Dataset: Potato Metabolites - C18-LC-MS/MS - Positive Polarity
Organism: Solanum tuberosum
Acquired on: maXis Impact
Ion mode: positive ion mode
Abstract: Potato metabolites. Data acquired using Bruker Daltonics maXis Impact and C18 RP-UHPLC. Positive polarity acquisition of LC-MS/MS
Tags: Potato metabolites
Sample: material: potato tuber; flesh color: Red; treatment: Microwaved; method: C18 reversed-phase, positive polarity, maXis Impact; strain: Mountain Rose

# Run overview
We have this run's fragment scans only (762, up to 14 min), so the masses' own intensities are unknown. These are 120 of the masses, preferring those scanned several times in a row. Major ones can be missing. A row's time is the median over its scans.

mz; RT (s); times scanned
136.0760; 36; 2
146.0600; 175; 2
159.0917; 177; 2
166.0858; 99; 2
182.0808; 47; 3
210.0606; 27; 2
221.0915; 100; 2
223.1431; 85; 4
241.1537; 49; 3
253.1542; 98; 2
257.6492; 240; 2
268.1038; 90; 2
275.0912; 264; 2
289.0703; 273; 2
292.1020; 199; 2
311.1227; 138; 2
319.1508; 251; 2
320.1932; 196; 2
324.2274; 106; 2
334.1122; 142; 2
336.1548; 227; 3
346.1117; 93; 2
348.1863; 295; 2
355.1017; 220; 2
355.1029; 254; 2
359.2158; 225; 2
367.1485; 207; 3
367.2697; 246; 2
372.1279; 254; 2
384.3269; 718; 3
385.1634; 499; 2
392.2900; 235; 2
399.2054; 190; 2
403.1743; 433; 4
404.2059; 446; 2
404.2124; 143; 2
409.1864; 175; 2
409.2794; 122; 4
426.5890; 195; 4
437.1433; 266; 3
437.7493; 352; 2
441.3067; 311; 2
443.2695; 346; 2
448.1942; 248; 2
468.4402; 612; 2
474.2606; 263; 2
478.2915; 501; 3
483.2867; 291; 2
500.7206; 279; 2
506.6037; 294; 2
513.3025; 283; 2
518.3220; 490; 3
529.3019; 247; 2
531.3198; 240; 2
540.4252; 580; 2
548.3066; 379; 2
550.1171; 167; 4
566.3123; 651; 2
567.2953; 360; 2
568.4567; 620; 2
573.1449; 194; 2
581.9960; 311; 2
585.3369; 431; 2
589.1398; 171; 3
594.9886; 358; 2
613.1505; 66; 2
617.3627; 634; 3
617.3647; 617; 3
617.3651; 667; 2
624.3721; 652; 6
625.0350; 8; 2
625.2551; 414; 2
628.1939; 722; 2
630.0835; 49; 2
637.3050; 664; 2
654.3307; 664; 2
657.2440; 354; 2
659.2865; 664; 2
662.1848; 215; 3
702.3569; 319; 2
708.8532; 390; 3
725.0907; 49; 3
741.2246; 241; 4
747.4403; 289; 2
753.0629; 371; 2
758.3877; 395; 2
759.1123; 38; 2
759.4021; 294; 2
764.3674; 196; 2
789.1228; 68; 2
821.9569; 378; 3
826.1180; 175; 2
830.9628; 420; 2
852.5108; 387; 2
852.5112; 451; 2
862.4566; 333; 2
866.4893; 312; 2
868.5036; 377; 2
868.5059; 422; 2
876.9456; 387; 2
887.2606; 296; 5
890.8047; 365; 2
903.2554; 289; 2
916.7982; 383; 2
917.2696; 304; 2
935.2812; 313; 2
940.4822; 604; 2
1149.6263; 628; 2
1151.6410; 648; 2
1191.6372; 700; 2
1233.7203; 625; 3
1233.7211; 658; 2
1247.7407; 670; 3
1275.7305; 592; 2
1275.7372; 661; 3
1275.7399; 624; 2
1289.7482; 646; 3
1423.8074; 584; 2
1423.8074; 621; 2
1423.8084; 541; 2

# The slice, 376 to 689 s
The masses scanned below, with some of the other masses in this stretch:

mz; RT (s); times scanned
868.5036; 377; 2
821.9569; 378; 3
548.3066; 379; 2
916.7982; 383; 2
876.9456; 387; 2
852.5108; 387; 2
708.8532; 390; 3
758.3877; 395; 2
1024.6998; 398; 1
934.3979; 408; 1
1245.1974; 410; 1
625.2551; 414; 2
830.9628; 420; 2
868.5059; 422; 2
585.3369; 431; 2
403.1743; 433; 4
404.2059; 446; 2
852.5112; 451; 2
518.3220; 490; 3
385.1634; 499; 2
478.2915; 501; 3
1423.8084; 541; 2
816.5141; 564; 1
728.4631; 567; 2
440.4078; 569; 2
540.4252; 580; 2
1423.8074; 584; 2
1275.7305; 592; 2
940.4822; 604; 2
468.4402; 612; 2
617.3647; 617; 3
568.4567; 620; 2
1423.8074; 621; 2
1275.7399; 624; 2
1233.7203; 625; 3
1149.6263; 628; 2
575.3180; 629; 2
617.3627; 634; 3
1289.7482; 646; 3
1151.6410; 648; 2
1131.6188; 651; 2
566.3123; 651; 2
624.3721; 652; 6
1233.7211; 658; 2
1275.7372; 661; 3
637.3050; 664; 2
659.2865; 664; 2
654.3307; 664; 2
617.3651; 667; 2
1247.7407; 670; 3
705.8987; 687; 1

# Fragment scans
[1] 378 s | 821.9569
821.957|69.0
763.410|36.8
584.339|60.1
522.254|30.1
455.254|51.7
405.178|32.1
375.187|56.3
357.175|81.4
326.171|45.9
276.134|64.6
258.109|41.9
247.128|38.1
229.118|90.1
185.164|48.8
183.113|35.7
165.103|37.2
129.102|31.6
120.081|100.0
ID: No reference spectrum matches. Formula: undetermined. Low-mass fragments fit 120.081 C8H10N+. Often a marker: 120.081 (phenylalanine immonium); isomers are possible.

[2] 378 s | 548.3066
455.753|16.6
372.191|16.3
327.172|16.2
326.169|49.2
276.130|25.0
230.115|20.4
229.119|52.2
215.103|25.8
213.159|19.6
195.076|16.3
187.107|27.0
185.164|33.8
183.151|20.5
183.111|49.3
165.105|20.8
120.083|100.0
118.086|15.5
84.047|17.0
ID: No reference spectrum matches. Formula: undetermined. Low-mass fragments fit 118.086 C5H12NO2+.

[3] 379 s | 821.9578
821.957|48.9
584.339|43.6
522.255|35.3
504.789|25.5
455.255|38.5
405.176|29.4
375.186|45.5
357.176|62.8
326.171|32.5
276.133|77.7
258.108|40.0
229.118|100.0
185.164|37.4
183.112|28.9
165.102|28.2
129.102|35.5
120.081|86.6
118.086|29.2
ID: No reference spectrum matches. Formula: undetermined. Low-mass fragments fit 120.081 C8H10N+, 118.086 C5H12NO2+. Often a marker: 120.081 (phenylalanine immonium); isomers are possible.

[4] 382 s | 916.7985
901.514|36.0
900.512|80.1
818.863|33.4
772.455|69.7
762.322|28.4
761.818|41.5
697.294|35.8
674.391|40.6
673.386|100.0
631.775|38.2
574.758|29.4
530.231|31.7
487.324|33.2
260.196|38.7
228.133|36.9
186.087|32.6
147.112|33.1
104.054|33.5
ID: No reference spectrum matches. Formula: undetermined. Low-mass fragments fit 147.112 C6H15N2O2+.

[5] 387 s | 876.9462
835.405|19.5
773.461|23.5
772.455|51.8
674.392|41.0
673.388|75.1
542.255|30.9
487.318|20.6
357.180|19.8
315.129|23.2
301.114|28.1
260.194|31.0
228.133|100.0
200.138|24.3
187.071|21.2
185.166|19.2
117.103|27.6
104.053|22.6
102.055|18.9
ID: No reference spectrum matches. Formula: undetermined. Low-mass fragments fit 117.103 C5H13N2O+, 102.055 C4H8NO2+.

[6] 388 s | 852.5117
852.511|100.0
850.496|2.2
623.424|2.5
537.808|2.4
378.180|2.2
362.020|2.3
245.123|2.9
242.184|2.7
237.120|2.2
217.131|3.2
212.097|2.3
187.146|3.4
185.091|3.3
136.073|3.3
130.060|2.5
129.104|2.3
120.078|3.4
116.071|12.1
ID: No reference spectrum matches. Formula: undetermined. Low-mass fragments fit 116.071 C5H10NO2+.

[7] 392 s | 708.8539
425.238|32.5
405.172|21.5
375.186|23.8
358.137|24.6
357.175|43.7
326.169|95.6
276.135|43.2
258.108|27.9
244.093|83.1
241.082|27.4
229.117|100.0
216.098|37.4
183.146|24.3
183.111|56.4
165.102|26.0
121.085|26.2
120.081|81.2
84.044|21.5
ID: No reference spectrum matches. Formula: undetermined. Low-mass fragments fit 120.081 C8H10N+. Often a marker: 120.081 (phenylalanine immonium); isomers are possible.

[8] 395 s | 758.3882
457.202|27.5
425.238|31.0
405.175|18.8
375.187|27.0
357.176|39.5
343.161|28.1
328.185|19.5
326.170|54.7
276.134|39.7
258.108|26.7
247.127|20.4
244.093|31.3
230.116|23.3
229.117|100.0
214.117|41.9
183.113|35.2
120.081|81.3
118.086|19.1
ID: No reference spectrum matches. Formula: undetermined. Low-mass fragments fit 120.081 C8H10N+, 118.086 C5H12NO2+. Often a marker: 120.081 (phenylalanine immonium); isomers are possible.

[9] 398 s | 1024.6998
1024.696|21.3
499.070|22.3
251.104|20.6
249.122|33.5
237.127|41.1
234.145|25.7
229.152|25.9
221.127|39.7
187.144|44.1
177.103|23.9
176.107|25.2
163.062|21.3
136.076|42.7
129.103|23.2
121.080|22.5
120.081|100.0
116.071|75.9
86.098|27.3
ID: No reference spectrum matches. Formula: undetermined. Low-mass fragments fit 120.081 C8H10N+, 116.071 C5H10NO2+, 86.098 C5H12N+. Often a marker: 120.081 (phenylalanine immonium), 86.098 (leucine or isoleucine immonium); isomers are possible.

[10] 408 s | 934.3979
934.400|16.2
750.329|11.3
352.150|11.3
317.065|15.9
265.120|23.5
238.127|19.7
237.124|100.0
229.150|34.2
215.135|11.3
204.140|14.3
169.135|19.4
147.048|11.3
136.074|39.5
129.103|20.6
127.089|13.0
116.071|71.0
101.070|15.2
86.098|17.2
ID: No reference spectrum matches. Formula: undetermined. Low-mass fragments fit 116.071 C5H10NO2+, 101.070 C4H9N2O+, 86.098 C5H12N+. Often a marker: 86.098 (leucine or isoleucine immonium); isomers are possible.

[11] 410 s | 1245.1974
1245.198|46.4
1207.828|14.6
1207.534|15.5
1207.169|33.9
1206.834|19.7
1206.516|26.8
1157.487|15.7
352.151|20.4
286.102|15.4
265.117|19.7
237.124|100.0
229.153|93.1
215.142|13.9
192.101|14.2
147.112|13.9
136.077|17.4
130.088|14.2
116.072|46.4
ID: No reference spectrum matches. Formula: undetermined. Low-mass fragments fit 147.112 C6H15N2O2+, 130.088 C6H12NO2+, 116.072 C5H10NO2+.

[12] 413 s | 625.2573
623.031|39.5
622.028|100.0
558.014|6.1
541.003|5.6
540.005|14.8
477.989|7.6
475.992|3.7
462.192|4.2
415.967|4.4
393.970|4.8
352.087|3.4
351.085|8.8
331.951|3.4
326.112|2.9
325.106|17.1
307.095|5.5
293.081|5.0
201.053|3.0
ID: Ion formula C36H37N2O8+; adduct and structure open. Some main peaks are unassigned, so the spectrum may be mixed.

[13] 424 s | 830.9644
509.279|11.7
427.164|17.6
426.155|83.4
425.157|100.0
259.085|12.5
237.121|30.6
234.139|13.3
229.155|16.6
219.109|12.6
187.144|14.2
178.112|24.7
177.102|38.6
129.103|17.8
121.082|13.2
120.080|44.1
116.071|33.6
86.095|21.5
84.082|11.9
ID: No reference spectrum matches. Formula: undetermined. Low-mass fragments fit 116.071 C5H10NO2+, 86.095 C5H12N+, 84.082 C5H10N+. Often a marker: 86.095 (leucine or isoleucine immonium); isomers are possible.

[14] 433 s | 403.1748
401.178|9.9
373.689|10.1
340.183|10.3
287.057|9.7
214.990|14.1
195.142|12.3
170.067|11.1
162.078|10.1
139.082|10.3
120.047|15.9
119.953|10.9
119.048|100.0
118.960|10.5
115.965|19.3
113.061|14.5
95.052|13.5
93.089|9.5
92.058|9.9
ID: Ion formula probably C22H27O7+. This scan alone may not settle the call. Some main peaks are unassigned, so the spectrum may be mixed.

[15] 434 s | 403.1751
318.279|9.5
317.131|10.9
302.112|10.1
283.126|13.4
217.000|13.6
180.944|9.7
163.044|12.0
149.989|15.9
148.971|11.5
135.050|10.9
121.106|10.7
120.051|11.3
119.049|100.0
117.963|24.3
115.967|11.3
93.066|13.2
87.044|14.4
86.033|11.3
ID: Ion formula probably C22H27O7+. This scan alone may not settle the call. Some main peaks are unassigned, so the spectrum may be mixed.

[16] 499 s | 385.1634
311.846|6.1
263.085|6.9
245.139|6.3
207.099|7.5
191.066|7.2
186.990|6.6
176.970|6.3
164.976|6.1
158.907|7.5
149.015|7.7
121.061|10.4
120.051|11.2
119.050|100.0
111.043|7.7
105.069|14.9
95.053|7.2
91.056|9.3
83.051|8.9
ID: Ion formula probably C22H25O6+. This scan alone may not settle the call.
Chance of each structure for C22H24O6 [M+H]+:
- Cc1ccc(OCOC2COC3C(OC(=O)c4ccc(C)cc4)COC23)cc1 (0.10)
- C=C(C)C=CC(=C)C(=O)OC1COC2C(OC(=O)c3ccc(C)cc3)COC12 (0.03)
- none of these (0.87)
Assigned peaks:
- m/z 119.050 C8H7O+
- m/z 111.043 C6H7O2+
- m/z 105.069 C8H9+
- m/z 91.056 C7H7+

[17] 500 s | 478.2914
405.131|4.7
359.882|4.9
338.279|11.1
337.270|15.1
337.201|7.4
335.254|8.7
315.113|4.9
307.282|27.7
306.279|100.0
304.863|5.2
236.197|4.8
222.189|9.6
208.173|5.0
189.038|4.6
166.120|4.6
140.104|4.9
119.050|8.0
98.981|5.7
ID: Likely formula C23H44NO7P ([M+H]+, ion C23H45NO7P+). Class: Glycerophospholipids.
Assigned peaks:
- m/z 306.279 C20H36NO+ loss of C3H9O6P
- m/z 119.050 C8H7O+

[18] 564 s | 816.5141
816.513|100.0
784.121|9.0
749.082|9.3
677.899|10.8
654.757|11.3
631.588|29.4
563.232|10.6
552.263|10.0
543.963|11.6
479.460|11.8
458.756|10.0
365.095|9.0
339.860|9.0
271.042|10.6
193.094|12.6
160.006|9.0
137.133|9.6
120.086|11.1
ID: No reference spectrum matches. Formula: undetermined. Low-mass fragments fit 137.133 C10H17+.

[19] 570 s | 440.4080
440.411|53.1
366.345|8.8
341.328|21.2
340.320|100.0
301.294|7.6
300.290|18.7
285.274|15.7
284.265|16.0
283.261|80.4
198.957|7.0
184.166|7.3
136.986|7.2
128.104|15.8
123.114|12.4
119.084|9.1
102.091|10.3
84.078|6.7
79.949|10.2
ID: Ion formula C27H54NO3+; adduct and structure open. This scan alone may not settle the call.

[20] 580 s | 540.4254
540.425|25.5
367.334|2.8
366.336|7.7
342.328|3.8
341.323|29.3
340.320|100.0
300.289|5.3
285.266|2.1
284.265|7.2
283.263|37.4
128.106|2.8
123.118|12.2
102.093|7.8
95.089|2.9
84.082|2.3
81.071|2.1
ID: Likely formula C31H57NO6 ([M+H]+, ion C31H58NO6+).
Chance of each structure for C31H57NO6 [M+H]+:
- CCCCCCCCCCCCCCCC(=O)OCCN1C(C)(C)CC(OC(=O)CCC(=O)O)CC1(C)C (in silico) (0.23)
- none of these (0.77)
Assigned peaks:
- m/z 540.425 precursor
- m/z 366.336 C23H44NO2+ loss of C8H14O4
- m/z 340.320 C21H42NO2+
- m/z 300.289 C18H38NO2+
- m/z 283.263 C18H35O2+
- m/z 123.118 C9H15+
- m/z 102.093 C5H12NO+

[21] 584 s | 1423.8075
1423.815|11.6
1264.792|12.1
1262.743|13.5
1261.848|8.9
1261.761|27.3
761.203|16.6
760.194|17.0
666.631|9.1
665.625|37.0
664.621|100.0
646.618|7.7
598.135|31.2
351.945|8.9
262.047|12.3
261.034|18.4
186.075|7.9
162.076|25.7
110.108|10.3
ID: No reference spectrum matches. Formula: undetermined. Precursor loses C6H10O5 to 1261.761.

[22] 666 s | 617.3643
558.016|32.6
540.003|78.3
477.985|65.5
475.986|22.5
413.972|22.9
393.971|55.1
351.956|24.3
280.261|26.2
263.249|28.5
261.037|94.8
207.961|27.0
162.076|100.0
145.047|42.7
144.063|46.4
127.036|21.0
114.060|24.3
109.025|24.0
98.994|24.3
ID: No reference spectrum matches. Formula: undetermined.

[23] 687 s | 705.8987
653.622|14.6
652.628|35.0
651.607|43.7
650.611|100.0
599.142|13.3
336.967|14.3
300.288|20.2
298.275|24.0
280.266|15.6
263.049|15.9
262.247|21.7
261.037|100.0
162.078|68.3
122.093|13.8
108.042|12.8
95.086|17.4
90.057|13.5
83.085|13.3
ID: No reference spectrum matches. Formula: undetermined. Low-mass fragments fit 90.057 C3H8NO2+, 83.085 C6H11+.

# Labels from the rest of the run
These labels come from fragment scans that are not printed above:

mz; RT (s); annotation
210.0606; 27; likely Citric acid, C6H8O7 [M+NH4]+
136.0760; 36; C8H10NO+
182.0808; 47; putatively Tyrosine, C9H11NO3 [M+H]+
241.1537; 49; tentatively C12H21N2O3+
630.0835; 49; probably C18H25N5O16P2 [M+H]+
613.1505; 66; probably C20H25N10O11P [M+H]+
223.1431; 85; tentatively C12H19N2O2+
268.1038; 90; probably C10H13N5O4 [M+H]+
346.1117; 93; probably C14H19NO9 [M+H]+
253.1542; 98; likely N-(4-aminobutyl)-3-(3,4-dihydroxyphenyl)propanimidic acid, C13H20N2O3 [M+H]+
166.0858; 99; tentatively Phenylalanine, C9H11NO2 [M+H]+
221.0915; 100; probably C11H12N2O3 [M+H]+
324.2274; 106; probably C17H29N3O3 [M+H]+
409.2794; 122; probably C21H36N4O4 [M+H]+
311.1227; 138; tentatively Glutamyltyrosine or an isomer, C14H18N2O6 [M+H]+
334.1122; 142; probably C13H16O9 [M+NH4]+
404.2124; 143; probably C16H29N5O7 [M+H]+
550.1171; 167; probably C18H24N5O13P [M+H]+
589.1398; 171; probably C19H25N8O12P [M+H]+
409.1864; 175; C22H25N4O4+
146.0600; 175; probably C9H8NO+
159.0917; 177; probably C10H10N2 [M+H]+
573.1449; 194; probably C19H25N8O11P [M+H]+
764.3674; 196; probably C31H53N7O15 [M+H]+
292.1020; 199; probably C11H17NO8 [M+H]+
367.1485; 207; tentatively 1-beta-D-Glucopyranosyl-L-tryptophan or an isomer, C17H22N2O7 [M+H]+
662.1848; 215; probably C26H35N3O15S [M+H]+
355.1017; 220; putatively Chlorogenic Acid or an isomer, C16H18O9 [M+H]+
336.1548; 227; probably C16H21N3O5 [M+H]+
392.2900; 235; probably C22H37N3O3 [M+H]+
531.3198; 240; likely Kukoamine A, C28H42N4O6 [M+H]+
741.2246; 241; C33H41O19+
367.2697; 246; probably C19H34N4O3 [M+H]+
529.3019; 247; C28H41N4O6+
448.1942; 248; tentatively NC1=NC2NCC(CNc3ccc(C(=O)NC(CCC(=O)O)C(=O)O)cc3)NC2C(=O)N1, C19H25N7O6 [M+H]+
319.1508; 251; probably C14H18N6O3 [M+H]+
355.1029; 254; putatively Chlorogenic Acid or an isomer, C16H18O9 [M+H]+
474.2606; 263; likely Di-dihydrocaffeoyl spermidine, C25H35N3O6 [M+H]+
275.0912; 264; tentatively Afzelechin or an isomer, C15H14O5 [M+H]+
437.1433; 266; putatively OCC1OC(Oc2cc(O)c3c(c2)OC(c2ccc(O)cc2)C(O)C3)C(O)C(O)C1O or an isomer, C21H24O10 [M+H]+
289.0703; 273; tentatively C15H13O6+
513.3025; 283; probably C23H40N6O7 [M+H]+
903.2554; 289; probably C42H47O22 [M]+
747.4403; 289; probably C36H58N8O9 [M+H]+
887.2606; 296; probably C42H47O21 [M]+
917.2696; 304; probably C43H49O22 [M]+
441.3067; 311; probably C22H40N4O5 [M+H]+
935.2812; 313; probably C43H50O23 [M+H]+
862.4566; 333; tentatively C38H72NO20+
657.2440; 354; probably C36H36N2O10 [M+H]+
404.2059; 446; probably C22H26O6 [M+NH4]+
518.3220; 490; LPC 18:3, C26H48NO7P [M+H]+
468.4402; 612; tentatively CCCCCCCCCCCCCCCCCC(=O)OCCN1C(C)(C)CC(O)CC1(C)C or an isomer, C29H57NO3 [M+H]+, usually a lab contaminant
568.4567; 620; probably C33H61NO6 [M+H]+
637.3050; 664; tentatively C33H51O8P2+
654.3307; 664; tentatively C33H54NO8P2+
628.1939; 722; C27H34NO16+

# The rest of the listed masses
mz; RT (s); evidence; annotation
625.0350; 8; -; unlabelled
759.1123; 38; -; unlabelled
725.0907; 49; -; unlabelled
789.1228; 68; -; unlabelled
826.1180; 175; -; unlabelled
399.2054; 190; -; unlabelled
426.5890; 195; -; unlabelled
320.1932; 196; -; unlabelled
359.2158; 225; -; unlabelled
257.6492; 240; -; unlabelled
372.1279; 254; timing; probably [M+NH4]+ of the molecule that gives 355.1029 (putatively Chlorogenic Acid or an isomer)
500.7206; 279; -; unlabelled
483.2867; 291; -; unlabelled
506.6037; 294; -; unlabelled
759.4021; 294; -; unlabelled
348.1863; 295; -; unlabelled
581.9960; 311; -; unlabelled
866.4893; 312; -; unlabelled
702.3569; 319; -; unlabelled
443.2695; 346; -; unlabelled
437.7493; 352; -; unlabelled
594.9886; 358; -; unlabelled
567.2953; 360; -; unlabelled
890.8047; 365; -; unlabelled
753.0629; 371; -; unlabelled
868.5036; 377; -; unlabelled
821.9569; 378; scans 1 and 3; unlabelled
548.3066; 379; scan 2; unlabelled
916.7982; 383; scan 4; unlabelled
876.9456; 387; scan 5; unlabelled
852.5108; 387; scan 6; unlabelled
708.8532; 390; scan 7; unlabelled
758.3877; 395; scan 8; unlabelled
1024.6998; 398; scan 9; unlabelled
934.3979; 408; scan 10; unlabelled
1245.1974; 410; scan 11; unlabelled
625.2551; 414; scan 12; probably C36H37N2O8+ (the spectrum may be mixed)
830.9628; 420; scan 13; unlabelled
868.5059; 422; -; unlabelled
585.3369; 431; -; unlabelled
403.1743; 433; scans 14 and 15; tentatively C22H27O7+ (the spectrum may be mixed)
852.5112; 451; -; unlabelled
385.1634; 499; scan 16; tentatively C22H25O6+
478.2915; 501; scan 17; probably C23H44NO7P [M+H]+
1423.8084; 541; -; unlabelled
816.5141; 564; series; likely an ethoxylated polymer, one of a series with steps of C2H4O
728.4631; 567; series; likely an ethoxylated polymer, one of a series with steps of C2H4O
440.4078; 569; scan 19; probably C27H54NO3+
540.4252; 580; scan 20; probably C31H57NO6 [M+H]+
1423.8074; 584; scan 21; unlabelled
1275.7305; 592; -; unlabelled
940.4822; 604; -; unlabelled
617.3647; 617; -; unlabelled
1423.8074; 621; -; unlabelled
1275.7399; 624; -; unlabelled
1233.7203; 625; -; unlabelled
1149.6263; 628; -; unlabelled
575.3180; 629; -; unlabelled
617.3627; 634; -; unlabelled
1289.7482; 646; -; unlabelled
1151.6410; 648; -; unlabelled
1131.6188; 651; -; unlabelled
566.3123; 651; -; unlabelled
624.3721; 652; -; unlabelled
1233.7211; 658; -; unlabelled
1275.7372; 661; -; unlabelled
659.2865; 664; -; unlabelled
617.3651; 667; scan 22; unlabelled
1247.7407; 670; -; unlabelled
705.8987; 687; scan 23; unlabelled
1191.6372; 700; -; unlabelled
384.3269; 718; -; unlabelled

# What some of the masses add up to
- At 254 s, 2 masses probably come from one molecule, putatively Chlorogenic Acid or an isomer (C16H18O9): 355.1029 [M+H]+ and 372.1279 [M+NH4]+.